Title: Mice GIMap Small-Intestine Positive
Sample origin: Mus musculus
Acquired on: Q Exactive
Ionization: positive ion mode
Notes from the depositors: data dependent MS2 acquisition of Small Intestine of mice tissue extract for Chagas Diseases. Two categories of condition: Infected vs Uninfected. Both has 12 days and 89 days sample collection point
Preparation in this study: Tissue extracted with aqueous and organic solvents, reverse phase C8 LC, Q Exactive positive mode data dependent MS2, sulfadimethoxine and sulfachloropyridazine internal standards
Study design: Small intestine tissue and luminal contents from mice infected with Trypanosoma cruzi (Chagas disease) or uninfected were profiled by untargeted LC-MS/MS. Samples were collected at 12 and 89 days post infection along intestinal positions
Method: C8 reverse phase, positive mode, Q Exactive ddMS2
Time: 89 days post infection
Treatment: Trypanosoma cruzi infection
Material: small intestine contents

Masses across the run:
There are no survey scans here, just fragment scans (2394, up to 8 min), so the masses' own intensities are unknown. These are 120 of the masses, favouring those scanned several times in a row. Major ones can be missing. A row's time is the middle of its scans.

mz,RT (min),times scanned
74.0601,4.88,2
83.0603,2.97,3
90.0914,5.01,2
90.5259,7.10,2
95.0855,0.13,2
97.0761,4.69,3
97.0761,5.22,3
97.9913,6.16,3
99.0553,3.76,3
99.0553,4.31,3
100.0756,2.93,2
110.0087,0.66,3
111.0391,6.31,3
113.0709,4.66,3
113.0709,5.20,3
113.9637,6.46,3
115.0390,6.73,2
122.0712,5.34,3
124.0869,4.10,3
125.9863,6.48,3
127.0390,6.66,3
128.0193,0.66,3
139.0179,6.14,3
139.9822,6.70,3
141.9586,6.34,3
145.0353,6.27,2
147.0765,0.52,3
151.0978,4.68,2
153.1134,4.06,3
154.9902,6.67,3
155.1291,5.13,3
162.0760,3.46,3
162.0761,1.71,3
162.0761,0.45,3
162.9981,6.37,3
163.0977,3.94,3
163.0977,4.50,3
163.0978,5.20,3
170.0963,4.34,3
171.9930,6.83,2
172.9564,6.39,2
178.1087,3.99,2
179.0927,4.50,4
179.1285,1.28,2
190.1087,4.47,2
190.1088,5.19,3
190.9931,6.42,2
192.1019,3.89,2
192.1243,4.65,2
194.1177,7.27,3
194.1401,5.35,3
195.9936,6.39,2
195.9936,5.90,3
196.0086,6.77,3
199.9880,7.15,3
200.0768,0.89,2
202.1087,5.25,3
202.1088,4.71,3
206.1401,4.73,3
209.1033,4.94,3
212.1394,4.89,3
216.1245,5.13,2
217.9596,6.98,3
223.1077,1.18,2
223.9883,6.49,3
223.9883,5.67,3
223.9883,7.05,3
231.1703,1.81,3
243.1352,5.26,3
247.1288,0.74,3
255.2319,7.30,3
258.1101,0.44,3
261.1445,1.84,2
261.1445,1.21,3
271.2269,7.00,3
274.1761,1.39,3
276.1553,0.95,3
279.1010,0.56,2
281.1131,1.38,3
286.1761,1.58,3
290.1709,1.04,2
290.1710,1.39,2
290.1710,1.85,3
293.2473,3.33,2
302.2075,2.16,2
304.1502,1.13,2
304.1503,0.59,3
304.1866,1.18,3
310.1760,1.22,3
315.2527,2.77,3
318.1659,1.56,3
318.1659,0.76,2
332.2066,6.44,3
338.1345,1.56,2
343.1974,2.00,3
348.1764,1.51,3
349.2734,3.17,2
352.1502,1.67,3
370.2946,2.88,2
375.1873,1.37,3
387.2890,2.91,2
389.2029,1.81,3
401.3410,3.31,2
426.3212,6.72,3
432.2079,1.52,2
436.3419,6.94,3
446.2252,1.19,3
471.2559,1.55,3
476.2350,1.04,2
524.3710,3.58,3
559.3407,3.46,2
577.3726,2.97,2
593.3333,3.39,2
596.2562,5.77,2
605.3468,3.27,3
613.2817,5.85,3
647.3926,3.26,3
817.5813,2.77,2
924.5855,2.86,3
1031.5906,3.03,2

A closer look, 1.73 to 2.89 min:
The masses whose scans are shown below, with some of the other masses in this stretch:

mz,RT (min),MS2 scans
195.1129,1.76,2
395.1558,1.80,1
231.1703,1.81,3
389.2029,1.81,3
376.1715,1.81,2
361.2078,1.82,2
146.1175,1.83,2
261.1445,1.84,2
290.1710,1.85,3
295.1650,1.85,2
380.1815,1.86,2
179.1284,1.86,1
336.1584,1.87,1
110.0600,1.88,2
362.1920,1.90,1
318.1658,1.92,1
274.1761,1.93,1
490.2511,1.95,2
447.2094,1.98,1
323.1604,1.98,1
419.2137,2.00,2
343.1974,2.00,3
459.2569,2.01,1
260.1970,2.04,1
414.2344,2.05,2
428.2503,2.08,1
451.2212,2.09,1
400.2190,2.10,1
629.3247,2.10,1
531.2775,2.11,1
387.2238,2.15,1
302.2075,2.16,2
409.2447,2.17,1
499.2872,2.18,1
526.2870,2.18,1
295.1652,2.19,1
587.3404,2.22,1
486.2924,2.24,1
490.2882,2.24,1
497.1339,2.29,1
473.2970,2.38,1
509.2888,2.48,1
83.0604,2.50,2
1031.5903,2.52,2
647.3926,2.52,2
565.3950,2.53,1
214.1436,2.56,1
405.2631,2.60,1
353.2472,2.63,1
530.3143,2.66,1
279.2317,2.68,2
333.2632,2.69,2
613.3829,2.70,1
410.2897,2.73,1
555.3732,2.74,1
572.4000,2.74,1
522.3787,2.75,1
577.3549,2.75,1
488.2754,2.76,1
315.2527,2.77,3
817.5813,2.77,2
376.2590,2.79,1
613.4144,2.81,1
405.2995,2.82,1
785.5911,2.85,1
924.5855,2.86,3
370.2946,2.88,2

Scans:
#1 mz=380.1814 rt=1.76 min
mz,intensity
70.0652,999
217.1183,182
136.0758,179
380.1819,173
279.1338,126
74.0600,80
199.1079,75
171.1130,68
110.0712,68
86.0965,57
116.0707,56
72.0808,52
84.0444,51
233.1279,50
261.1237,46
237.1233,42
C18H26N3O6+; most likely C18H25N3O6 as [M+H]+. No structure assigned.
Possible structures for C18H25N3O6 [M+H]+ (probability):
  Tyr-Pro-Thr, CC(O)C(NC(=O)C1CCCN1C(=O)C(N)Cc1ccc(O)cc1)C(=O)O: 49%
  Thr-Pro-Tyr, CC(O)C(N)C(=O)N1CCCC1C(=O)NC(Cc1ccc(O)cc1)C(=O)O: 4%
  not listed: 47%
Peak formulas, by exact mass:
  70.0652 C4H8N+
  72.0808 C4H10N+
  74.0600 C3H8NO+
  84.0444 C4H6NO+
  86.0965 C5H12N+
  110.0712 C5H8N3+
  116.0707 C5H10NO2+
  136.0758 C8H10NO+
  171.1130 C8H15N2O2+
  199.1079 C9H15N2O3+
  217.1183 C9H17N2O4+
  233.1279 C13H17N2O2+
  237.1233 C12H17N2O3+
  261.1237 C14H17N2O3+
  279.1338 C14H19N2O4+
  380.1819 precursor

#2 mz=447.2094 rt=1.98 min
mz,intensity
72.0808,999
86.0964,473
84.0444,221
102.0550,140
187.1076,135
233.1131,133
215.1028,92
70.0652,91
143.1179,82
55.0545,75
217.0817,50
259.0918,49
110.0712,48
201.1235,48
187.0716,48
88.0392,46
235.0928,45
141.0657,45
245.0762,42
C18H31N4O9+; most likely C18H30N4O9 as [M+H]+. No structure assigned. Likely class: Polypeptides.
Peak formulas, by exact mass:
  55.0545 C4H7+
  70.0652 C4H8N+
  72.0808 C4H10N+
  84.0444 C4H6NO+
  86.0964 C5H12N+
  88.0392 C3H6NO2+
  102.0550 C4H8NO2+
  110.0712 C5H8N3+
  141.0657 C6H9N2O2+
  143.1179 C7H15N2O+
  187.0716 C7H11N2O4+
  187.1076 C8H15N2O3+
  201.1235 C9H17N2O3+
  215.1028 C9H15N2O4+
  217.0817 C8H13N2O5+
  233.1131 C9H17N2O5+
  235.0928 C8H15N2O6+
  245.0762 C9H13N2O6+
  259.0918 C10H15N2O6+

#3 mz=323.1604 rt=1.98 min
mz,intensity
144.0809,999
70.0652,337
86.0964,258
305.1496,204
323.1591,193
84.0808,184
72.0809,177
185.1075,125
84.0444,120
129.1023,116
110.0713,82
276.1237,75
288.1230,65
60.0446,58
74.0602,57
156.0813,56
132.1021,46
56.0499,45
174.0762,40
C16H23N2O5+; most likely C16H22N2O5 as [M+H]+. No structure assigned.
Peak formulas, by exact mass:
  56.0499 C3H6N+
  60.0446 C2H6NO+
  70.0652 C4H8N+
  72.0809 C4H10N+
  74.0602 C3H8NO+
  84.0444 C4H6NO+
  84.0808 C5H10N+
  86.0964 C5H12N+
  129.1023 C6H13N2O+
  132.1021 C6H14NO2+
  144.0809 C10H10N+
  156.0813 C11H10N+
  174.0762 C7H12NO4+
  185.1075 C12H13N2+
  276.1237 C15H18NO4+ loss of CH5NO
  288.1230 C16H18NO4+ loss of H2O + NH3
  305.1496 C16H21N2O4+ loss of H2O
  323.1591 precursor

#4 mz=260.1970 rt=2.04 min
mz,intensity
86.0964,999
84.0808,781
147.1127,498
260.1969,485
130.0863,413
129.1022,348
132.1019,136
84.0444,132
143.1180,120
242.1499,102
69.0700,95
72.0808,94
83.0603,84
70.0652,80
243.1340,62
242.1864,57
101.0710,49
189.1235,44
C12H26N3O3+; most likely C12H25N3O3 as [M+H]+. No structure assigned. Likely class: Carboxylic acids and derivatives.
Possible structures for C12H25N3O3 [M+H]+ (probability):
  leucyllysine, CC(C)CC(N)C(=O)NC(CCCCN)C(=O)O: 13%
  isoleucyl-lysine, CCC(C)C(N)C(=O)NC(CCCCN)C(=O)O: 4%
  not listed: 83%
Peak formulas, by exact mass:
  69.0700 C5H9+
  70.0652 C4H8N+
  72.0808 C4H10N+
  83.0603 C4H7N2+
  84.0444 C4H6NO+
  84.0808 C5H10N+
  86.0964 C5H12N+
  101.0710 C4H9N2O+
  129.1022 C6H13N2O+
  130.0863 C6H12NO2+
  132.1019 C6H14NO2+
  143.1180 C7H15N2O+
  147.1127 C6H15N2O2+
  189.1235 C8H17N2O3+ loss of C4H9N
  242.1864 C12H24N3O2+ loss of H2O
  260.1969 precursor

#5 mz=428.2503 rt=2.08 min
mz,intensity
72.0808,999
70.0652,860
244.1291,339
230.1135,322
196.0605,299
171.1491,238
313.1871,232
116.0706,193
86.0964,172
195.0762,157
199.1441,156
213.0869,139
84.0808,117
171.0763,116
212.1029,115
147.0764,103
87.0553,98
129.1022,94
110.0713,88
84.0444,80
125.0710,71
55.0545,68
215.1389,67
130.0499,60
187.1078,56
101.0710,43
C19H34N5O6+; most likely C19H33N5O6 as [M+H]+. No structure assigned.
Possible structures for C19H33N5O6 [M+H]+ (probability):
  CC(C)C(N)C(=O)NC(C(=O)NC(CC(N)=O)C(=O)N1CCCC1C(=O)O)C(C)C (in silico): 20%
  not listed: 80%
Peak formulas, by exact mass:
  55.0545 C4H7+
  70.0652 C4H8N+
  72.0808 C4H10N+
  84.0444 C4H6NO+
  84.0808 C5H10N+
  86.0964 C5H12N+
  87.0553 C3H7N2O+
  101.0710 C4H9N2O+
  110.0713 C5H8N3+
  116.0706 C5H10NO2+
  125.0710 C6H9N2O+
  129.1022 C6H13N2O+
  130.0499 C5H8NO3+
  147.0764 C5H11N2O3+
  171.0763 C7H11N2O3+
  171.1491 C9H19N2O+
  187.1078 C8H15N2O3+
  195.0762 C9H11N2O3+
  196.0605 C9H10NO4+
  199.1441 C10H19N2O2+
  212.1029 C9H14N3O3+
  213.0869 C9H13N2O4+
  215.1389 C10H19N2O3+
  230.1135 C9H16N3O4+
  244.1291 C10H18N3O4+
  313.1871 C14H25N4O4+

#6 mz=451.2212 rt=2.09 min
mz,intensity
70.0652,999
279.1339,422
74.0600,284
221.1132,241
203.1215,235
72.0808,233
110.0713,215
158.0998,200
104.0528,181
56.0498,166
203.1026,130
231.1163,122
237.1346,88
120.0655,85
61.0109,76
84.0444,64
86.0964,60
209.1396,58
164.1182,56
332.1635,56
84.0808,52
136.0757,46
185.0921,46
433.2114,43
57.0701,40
C18H35N4O7S+; most likely C18H34N4O7S as [M+H]+. No structure assigned. Likely class: Carboxylic acids and derivatives.
Possible structures for C18H34N4O7S [M+H]+ (probability):
  CSCCC(N)C(=O)NC(C(=O)NC(C(=O)NC(C(=O)O)C(C)O)C(C)O)C(C)C (in silico): 21%
  not listed: 79%
Peak formulas, by exact mass:
  56.0498 C3H6N+
  57.0701 C4H9+
  61.0109 C2H5S+
  70.0652 C4H8N+
  72.0808 C4H10N+
  74.0600 C3H8NO+
  84.0444 C4H6NO+
  84.0808 C5H10N+
  86.0964 C5H12N+
  104.0528 C4H10NS+
  110.0713 C5H8N3+
  120.0655 C4H10NO3+
  136.0757 C8H10NO+
  158.0998 C8H16NS+
  164.1182 C9H14N3+
  185.0921 C8H13N2O3+
  203.1026 C8H15N2O4+
  203.1215 C9H19N2OS+
  209.1396 C10H17N4O+
  221.1132 C8H17N2O5+
  237.1346 C11H17N4O2+
  332.1635 C14H26N3O4S+
  433.2114 C18H33N4O6S+ loss of H2O

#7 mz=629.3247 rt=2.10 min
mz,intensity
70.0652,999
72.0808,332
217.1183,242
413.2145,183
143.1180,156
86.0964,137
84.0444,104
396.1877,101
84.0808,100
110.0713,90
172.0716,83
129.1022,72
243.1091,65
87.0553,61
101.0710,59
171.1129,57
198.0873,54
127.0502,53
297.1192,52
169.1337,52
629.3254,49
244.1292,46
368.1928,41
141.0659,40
C26H45N8O10+; most likely C26H44N8O10 as [M+H]+. No structure assigned.
Peak formulas, by exact mass:
  70.0652 C4H8N+
  72.0808 C4H10N+
  84.0444 C4H6NO+
  84.0808 C5H10N+
  86.0964 C5H12N+
  87.0553 C3H7N2O+
  101.0710 C4H9N2O+
  110.0713 C5H8N3+
  127.0502 C5H7N2O2+
  129.1022 C6H13N2O+
  141.0659 C6H9N2O2+
  143.1180 C7H15N2O+
  169.1337 C9H17N2O+
  171.1129 C8H15N2O2+
  172.0716 C6H10N3O3+
  198.0873 C8H12N3O3+
  217.1183 C9H17N2O4+
  243.1091 C9H15N4O4+
  244.1292 C10H18N3O4+
  297.1192 C12H17N4O5+
  368.1928 C16H26N5O5+
  413.2145 C17H29N6O6+
  629.3254 precursor

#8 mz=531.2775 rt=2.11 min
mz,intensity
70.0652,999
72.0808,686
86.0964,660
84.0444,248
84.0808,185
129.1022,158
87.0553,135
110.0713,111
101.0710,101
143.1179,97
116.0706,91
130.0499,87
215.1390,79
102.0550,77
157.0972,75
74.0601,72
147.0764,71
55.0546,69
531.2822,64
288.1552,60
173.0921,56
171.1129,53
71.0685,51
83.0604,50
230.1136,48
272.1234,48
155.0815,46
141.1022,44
Composition C22H39N6O9+; not identified further. Another ion of the same compound would help confirm this.
Peak formulas, by exact mass:
  55.0546 C4H7+
  70.0652 C4H8N+
  72.0808 C4H10N+
  74.0601 C3H8NO+
  83.0604 C4H7N2+
  84.0444 C4H6NO+
  84.0808 C5H10N+
  86.0964 C5H12N+
  87.0553 C3H7N2O+
  101.0710 C4H9N2O+
  102.0550 C4H8NO2+
  110.0713 C5H8N3+
  116.0706 C5H10NO2+
  129.1022 C6H13N2O+
  130.0499 C5H8NO3+
  141.1022 C7H13N2O+
  143.1179 C7H15N2O+
  147.0764 C5H11N2O3+
  155.0815 C7H11N2O2+
  157.0972 C7H13N2O2+
  171.1129 C8H15N2O2+
  173.0921 C7H13N2O3+
  215.1390 C10H19N2O3+
  230.1136 C9H16N3O4+
  272.1234 C11H18N3O5+
  288.1552 C12H22N3O5+
  531.2822 precursor

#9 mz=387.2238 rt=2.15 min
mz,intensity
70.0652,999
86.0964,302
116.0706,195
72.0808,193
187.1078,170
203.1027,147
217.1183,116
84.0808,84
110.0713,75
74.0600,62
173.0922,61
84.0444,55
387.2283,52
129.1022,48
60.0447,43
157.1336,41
C17H31N4O6+; most likely C17H30N4O6 as [M+H]+. No structure assigned.
Peak formulas, by exact mass:
  60.0447 C2H6NO+
  70.0652 C4H8N+
  72.0808 C4H10N+
  74.0600 C3H8NO+
  84.0444 C4H6NO+
  84.0808 C5H10N+
  86.0964 C5H12N+
  110.0713 C5H8N3+
  116.0706 C5H10NO2+
  129.1022 C6H13N2O+
  157.1336 C8H17N2O+
  173.0922 C7H13N2O3+
  187.1078 C8H15N2O3+
  203.1027 C8H15N2O4+
  217.1183 C9H17N2O4+
  387.2283 precursor

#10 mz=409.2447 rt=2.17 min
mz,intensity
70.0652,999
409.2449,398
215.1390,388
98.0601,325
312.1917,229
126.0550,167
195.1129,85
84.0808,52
C20H33N4O5+; most likely C20H32N4O5 as [M+H]+. No structure assigned. Likely class: Polypeptides.
Possible structures for C20H32N4O5 [M+H]+ (probability):
  CC(C)C(NC(=O)C1CCCN1C(=O)C1CCCN1C(=O)C1CCCN1)C(=O)O (in silico): 22%
  not listed: 78%
Peak formulas, by exact mass:
  70.0652 C4H8N+
  84.0808 C5H10N+
  98.0601 C5H8NO+
  126.0550 C6H8NO2+
  195.1129 C10H15N2O2+
  215.1390 C10H19N2O3+
  312.1917 C15H26N3O4+ loss of C5H7NO
  409.2449 precursor

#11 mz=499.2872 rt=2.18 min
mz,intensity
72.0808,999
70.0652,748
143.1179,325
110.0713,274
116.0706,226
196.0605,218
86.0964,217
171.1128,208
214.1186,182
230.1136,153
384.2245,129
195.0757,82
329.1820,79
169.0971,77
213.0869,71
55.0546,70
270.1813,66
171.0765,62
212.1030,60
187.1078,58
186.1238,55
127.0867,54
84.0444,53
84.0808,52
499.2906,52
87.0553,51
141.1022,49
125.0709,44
C22H39N6O7+; most likely C22H38N6O7 as [M+H]+. No structure assigned.
Possible structures for C22H38N6O7 [M+H]+ (probability):
  CC(C)CC(NC(=O)CN)C(=O)NC(C(=O)NC(CC(N)=O)C(=O)N1CCCC1C(=O)O)C(C)C (in silico): 11%
  not listed: 89%
Peak formulas, by exact mass:
  55.0546 C4H7+
  70.0652 C4H8N+
  72.0808 C4H10N+
  84.0444 C4H6NO+
  84.0808 C5H10N+
  86.0964 C5H12N+
  87.0553 C3H7N2O+
  110.0713 C5H8N3+
  116.0706 C5H10NO2+
  125.0709 C6H9N2O+
  127.0867 C6H11N2O+
  141.1022 C7H13N2O+
  143.1179 C7H15N2O+
  169.0971 C8H13N2O2+
  171.0765 C7H11N2O3+
  171.1128 C8H15N2O2+
  186.1238 C8H16N3O2+
  187.1078 C8H15N2O3+
  195.0757 C9H11N2O3+
  196.0605 C9H10NO4+
  212.1030 C9H14N3O3+
  213.0869 C9H13N2O4+
  214.1186 C9H16N3O3+
  230.1136 C9H16N3O4+
  270.1813 C13H24N3O3+
  329.1820 C14H25N4O5+
  384.2245 C17H30N5O5+
  499.2906 precursor

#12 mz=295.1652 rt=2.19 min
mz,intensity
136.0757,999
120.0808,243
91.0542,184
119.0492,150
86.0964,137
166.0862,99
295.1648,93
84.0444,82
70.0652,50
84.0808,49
C15H22N2O4, seen as [M+H]+. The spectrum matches H-Tyr-Leu-OH, CC(C)CC(NC(=O)C(N)Cc1ccc(O)cc1)C(=O)O (MSI level 2). No standard was run, so an isomer is possible. Belongs to Organic acids and derivatives > Carboxylic acids and derivatives.
Peak formulas, by exact mass:
  70.0652 C4H8N+
  84.0444 C4H6NO+
  84.0808 C5H10N+
  86.0964 C5H12N+
  91.0542 C7H7+
  119.0492 C8H7O+
  120.0808 C8H10N+
  136.0757 C8H10NO+
  166.0862 C9H12NO2+
  295.1648 precursor

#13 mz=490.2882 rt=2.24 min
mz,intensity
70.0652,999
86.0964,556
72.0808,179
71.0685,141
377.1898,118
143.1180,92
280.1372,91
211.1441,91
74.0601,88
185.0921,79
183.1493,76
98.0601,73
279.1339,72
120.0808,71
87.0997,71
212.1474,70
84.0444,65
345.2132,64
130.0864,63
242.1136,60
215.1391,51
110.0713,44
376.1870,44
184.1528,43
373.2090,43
Ion formula probably C21H40N5O8+. Another ion of the same compound would help confirm this.
Peak formulas, by exact mass:
  70.0652 C4H8N+
  72.0808 C4H10N+
  74.0601 C3H8NO+
  84.0444 C4H6NO+
  86.0964 C5H12N+
  98.0601 C5H8NO+
  110.0713 C5H8N3+
  120.0808 C8H10N+
  130.0864 C6H12NO2+
  143.1180 C7H15N2O+
  183.1493 C10H19N2O+
  185.0921 C8H13N2O3+
  211.1441 C11H19N2O2+
  215.1391 C10H19N2O3+
  242.1136 C10H16N3O4+
  345.2132 C15H29N4O5+
  373.2090 C16H29N4O6+
  376.1870 C19H26N3O5+
  377.1898 C14H27N5O7+•

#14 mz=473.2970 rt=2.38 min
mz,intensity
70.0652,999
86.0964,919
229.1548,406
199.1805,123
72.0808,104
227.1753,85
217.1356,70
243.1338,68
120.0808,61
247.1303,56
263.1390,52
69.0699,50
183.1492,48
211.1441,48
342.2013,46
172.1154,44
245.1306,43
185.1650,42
C22H41N4O7+; most likely C22H40N4O7 as [M+H]+. No structure assigned.
Peak formulas, by exact mass:
  69.0699 C5H9+
  70.0652 C4H8N+
  72.0808 C4H10N+
  86.0964 C5H12N+
  120.0808 C8H10N+
  183.1492 C10H19N2O+
  185.1650 C10H21N2O+
  199.1805 C11H23N2O+
  211.1441 C11H19N2O2+
  227.1753 C12H23N2O2+
  229.1548 C11H21N2O3+
  243.1338 C11H19N2O4+
  342.2013 C16H28N3O5+

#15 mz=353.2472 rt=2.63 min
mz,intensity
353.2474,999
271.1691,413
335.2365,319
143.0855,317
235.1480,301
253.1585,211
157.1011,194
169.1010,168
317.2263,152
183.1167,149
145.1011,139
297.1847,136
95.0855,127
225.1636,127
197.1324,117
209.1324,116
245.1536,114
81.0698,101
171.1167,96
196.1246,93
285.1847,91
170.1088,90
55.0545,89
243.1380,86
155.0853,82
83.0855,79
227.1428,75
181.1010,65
Composition C24H33O2+; not identified further. Likely class: Steroids and steroid derivatives.
Peak formulas, by exact mass:
  55.0545 C4H7+
  81.0698 C6H9+
  83.0855 C6H11+
  95.0855 C7H11+
  143.0855 C11H11+
  145.1011 C11H13+
  155.0853 C12H11+
  157.1011 C12H13+
  169.1010 C13H13+
  170.1088 C13H14+•
  171.1167 C13H15+
  181.1010 C14H13+
  183.1167 C14H15+
  196.1246 C15H16+•
  197.1324 C15H17+
  209.1324 C16H17+
  225.1636 C17H21+
  227.1428 C16H19O+
  235.1480 C18H19+
  243.1380 C16H19O2+
  245.1536 C16H21O2+
  253.1585 C18H21O+
  271.1691 C18H23O2+ loss of C6H10
  285.1847 C19H25O2+ loss of C5H8
  297.1847 C20H25O2+ loss of C4H8
  317.2263 C24H29+ loss of 2 H2O
  335.2365 C24H31O+ loss of H2O
  353.2474 precursor

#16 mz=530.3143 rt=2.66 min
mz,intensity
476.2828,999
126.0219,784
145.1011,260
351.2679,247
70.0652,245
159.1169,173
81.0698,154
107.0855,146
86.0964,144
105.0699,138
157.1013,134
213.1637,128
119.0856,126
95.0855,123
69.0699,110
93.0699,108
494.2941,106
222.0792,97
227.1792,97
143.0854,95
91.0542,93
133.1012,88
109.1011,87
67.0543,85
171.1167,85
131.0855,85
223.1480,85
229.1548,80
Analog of (((3a,7a,22S)-3,7,22-trihydroxy-24-oxocholan-24-yl)amino)ethanesulfonic acid (CC(CC(O)C(=O)NCCS(=O)(=O)O)C1CCC2C3C(O)CC4CC(O)CCC4(C)C3CCC12C); mass difference +14.0157, +CH2. Likely C27H47NO7S, observed as [M+H]+. Treat the relationship as a lead only.
Peak formulas, by exact mass:
  67.0543 C5H7+
  69.0699 C5H9+
  81.0698 C6H9+
  91.0542 C7H7+
  93.0699 C7H9+
  95.0855 C7H11+
  105.0699 C8H9+
  107.0855 C8H11+
  109.1011 C8H13+
  119.0856 C9H11+
  126.0219 C2H8NO3S+
  131.0855 C10H11+
  133.1012 C10H13+
  143.0854 C11H11+
  145.1011 C11H13+
  157.1013 C12H13+
  159.1169 C12H15+
  171.1167 C13H15+
  213.1637 C16H21+
  222.0792 C8H16NO4S+
  223.1480 C17H19+
  227.1792 C17H23+
  351.2679 C25H35O+

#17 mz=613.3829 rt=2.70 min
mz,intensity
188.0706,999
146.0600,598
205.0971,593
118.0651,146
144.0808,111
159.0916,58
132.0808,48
Ion formula probably C35H53N2O7+. Another ion of the same compound would help confirm this.
Peak formulas, by exact mass:
  118.0651 C8H8N+
  132.0808 C9H10N+
  144.0808 C10H10N+
  146.0600 C9H8NO+
  159.0916 C10H11N2+
  188.0706 C11H10NO2+
  205.0971 C11H13N2O2+

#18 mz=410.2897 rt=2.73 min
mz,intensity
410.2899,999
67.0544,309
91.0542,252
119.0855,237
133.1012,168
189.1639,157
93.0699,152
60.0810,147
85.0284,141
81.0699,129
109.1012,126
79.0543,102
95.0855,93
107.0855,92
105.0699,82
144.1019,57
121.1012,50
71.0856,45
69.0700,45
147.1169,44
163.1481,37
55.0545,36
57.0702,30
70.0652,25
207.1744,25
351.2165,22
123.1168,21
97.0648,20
Level 3: CAR 16:3;O | C23H39NO5 | [M+H]+. Only the carbons, unsaturation and extra oxygens of the chain are known.
Peak formulas, by exact mass:
  55.0545 C4H7+
  57.0702 C4H9+
  60.0810 C3H10N+
  67.0544 C5H7+
  69.0700 C5H9+
  70.0652 C4H8N+
  71.0856 C5H11+
  79.0543 C6H7+
  81.0699 C6H9+
  85.0284 C4H5O2+
  91.0542 C7H7+
  93.0699 C7H9+
  95.0855 C7H11+
  97.0648 C6H9O+
  105.0699 C8H9+
  107.0855 C8H11+
  109.1012 C8H13+
  119.0855 C9H11+
  121.1012 C9H13+
  123.1168 C9H15+
  133.1012 C10H13+
  144.1019 C7H14NO2+
  147.1169 C11H15+
  163.1481 C12H19+
  189.1639 C14H21+
  207.1744 C14H23O+
  351.2165 C20H31O5+ loss of C3H9N
  410.2899 precursor

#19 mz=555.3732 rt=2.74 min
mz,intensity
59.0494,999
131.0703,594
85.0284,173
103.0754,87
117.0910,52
Composition C27H55O11+; not identified further.
Peak formulas, by exact mass:
  59.0494 C3H7O+
  85.0284 C4H5O2+
  103.0754 C5H11O2+
  117.0910 C6H13O2+
  131.0703 C6H11O3+

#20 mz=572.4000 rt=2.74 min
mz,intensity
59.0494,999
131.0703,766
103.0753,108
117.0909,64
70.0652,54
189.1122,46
C27H58NO11+; most likely C27H54O11 as [M+NH4]+. No structure assigned.
Possible structures for C27H54O11 [M+NH4]+ (probability):
  CC(O)COC(C)COC(C)COC(C)COC(C)COC(C)COC(C)COC(C)COC(C)C(=O)O (in silico): 10%
  CC(O)COC(C)COC(C)COC(C)C(=O)OC(C)COC(C)COC(C)COC(C)COC(C)CO: 8%
  CC(O)COC(C)COC(C)COC(C)COC(C)COC(C)COC(C)COC(C)COCCC(=O)O: 7%
  not listed: 75%
Peak formulas, by exact mass:
  59.0494 C3H7O+
  103.0753 C5H11O2+
  117.0909 C6H13O2+
  131.0703 C6H11O3+
  189.1122 C9H17O4+

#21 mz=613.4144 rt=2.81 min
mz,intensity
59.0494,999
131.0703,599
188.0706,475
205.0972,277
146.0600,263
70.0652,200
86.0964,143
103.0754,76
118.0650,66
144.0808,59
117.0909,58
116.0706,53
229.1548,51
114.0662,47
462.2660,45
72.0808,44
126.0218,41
Low-mass fragments fit 144.0808 C10H10N+, 131.0703 C6H11O3+, 118.0650 C8H8N+, 117.0909 C6H13O2+, 116.0706 C5H10NO2+, 103.0754 C5H11O2+, 86.0964 C5H12N+, 70.0652 C4H8N+, 59.0494 C3H7O+. Candidate ion formulas, none certain: C35H57N4O3S+, score 0.19. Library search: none.

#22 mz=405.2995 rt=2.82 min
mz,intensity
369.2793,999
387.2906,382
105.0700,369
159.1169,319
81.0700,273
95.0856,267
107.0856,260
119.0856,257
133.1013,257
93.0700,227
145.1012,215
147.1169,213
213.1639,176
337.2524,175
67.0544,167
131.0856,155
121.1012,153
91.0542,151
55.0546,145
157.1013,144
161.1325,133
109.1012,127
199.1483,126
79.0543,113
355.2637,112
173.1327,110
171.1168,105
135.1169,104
[M+H]+ of C25H40O4; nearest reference COC(=O)CCC(C)C1CCC2C3CC(=O)C4CC(O)CCC4(C)C3CCC12C, or a close isomer. Class: Steroids and steroid derivatives.
Peak formulas, by exact mass:
  81.0700 C6H9+
  91.0542 C7H7+
  93.0700 C7H9+
  95.0856 C7H11+
  105.0700 C8H9+
  107.0856 C8H11+
  109.1012 C8H13+
  119.0856 C9H11+
  121.1012 C9H13+
  131.0856 C10H11+
  133.1013 C10H13+
  135.1169 C10H15+
  145.1012 C11H13+
  147.1169 C11H15+
  157.1013 C12H13+
  159.1169 C12H15+
  161.1325 C12H17+
  171.1168 C13H15+
  173.1327 C13H17+
  199.1483 C15H19+
  213.1639 C16H21+
  337.2524 C24H33O+
  355.2637 C24H35O2+
  369.2793 C25H37O2+ loss of 2 H2O
  387.2906 C25H39O3+ loss of H2O

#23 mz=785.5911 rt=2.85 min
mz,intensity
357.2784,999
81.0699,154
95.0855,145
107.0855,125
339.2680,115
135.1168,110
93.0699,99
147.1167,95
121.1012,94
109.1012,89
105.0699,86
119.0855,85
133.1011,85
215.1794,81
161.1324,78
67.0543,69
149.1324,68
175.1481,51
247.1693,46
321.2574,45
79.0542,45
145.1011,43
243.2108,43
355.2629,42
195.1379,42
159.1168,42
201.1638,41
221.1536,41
Composition C48H81O8+; not identified further. Likely class: Steroids and steroid derivatives.
Peak formulas, by exact mass:
  67.0543 C5H7+
  79.0542 C6H7+
  81.0699 C6H9+
  93.0699 C7H9+
  95.0855 C7H11+
  105.0699 C8H9+
  107.0855 C8H11+
  109.1012 C8H13+
  119.0855 C9H11+
  121.1012 C9H13+
  133.1011 C10H13+
  135.1168 C10H15+
  145.1011 C11H13+
  147.1167 C11H15+
  149.1324 C11H17+
  159.1168 C12H15+
  161.1324 C12H17+
  175.1481 C13H19+
  195.1379 C12H19O2+
  201.1638 C15H21+
  215.1794 C16H23+
  221.1536 C14H21O2+
  243.2108 C18H27+
  247.1693 C16H23O2+
  321.2574 C24H33+
  339.2680 C24H35O+
  355.2629 C24H35O2+
  357.2784 C24H37O2+

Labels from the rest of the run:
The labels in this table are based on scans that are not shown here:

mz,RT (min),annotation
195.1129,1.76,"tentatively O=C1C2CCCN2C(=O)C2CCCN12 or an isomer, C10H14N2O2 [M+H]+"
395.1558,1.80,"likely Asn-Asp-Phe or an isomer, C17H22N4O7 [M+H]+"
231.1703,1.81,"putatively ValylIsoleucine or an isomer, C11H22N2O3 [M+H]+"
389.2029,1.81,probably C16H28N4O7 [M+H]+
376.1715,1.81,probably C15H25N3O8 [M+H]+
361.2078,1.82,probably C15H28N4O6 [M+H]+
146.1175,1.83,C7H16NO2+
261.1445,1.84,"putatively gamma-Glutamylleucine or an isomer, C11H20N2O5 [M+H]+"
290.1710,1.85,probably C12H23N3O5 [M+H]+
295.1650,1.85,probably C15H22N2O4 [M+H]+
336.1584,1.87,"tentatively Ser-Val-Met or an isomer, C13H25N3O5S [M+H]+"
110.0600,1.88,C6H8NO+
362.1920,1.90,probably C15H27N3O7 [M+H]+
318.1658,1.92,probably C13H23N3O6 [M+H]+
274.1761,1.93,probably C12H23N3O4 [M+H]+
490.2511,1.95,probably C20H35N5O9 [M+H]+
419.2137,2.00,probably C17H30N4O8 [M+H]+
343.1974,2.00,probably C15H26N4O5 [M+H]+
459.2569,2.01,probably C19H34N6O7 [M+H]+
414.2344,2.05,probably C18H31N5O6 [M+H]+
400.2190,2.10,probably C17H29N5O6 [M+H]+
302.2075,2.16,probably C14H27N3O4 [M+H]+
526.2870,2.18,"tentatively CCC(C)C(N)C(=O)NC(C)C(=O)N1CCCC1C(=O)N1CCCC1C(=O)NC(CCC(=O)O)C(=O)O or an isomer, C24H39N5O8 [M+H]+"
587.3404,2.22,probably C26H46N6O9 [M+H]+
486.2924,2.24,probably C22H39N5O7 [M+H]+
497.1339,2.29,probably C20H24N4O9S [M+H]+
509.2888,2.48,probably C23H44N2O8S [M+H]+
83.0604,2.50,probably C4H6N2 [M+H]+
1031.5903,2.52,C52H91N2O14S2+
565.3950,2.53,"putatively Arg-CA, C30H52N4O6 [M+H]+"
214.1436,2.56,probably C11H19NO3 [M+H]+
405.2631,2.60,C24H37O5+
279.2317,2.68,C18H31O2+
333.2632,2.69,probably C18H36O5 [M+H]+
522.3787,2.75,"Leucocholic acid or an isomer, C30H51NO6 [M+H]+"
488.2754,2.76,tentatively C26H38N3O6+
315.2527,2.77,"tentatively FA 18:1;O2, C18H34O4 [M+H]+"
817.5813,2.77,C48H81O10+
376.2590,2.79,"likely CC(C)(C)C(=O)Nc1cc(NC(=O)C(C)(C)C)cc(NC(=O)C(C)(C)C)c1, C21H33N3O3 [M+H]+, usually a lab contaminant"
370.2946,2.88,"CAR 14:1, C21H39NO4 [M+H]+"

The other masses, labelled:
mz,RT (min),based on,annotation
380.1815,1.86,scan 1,probably C18H25N3O6 [M+H]+
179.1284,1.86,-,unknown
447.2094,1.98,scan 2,probably C18H30N4O9 [M+H]+
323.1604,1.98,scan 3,probably C16H22N2O5 [M+H]+
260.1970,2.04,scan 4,probably C12H25N3O3 [M+H]+
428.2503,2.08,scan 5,probably C19H33N5O6 [M+H]+
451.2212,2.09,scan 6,probably C18H34N4O7S [M+H]+
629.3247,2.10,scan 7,probably C26H44N8O10 [M+H]+
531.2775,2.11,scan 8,probably C22H39N6O9+
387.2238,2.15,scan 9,probably C17H30N4O6 [M+H]+
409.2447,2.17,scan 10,probably C20H32N4O5 [M+H]+
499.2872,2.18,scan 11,probably C22H38N6O7 [M+H]+
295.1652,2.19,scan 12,"putatively H-Tyr-Leu-OH or an isomer, C15H22N2O4 [M+H]+"
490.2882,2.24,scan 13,tentatively C21H40N5O8+
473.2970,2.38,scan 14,probably C22H40N4O7 [M+H]+
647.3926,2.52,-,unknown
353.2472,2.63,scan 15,C24H33O2+
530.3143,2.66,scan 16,probably C27H47NO7S [M+H]+
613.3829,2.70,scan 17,tentatively C35H53N2O7+
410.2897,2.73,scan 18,"CAR 16:3;O, C23H39NO5 [M+H]+"
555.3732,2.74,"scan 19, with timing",probably [M+H]+ of the molecule that gives 572.4000 (C27H54O11)
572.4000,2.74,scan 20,probably C27H54O11 [M+NH4]+
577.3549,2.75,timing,probably [M+Na]+ of the molecule that gives 572.4000 (C27H54O11)
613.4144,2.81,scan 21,unknown
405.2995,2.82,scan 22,"tentatively COC(=O)CCC(C)C1CCC2C3CC(=O)C4CC(O)CCC4(C)C3CCC12C or an isomer, C25H40O4 [M+H]+"
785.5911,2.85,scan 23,C48H81O8+
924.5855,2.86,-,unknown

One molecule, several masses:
- At 2.74 min, 3 masses probably come from one molecule, C27H54O11: 572.4000 [M+NH4]+, 555.3732 [M+H]+ and 577.3549 [M+Na]+.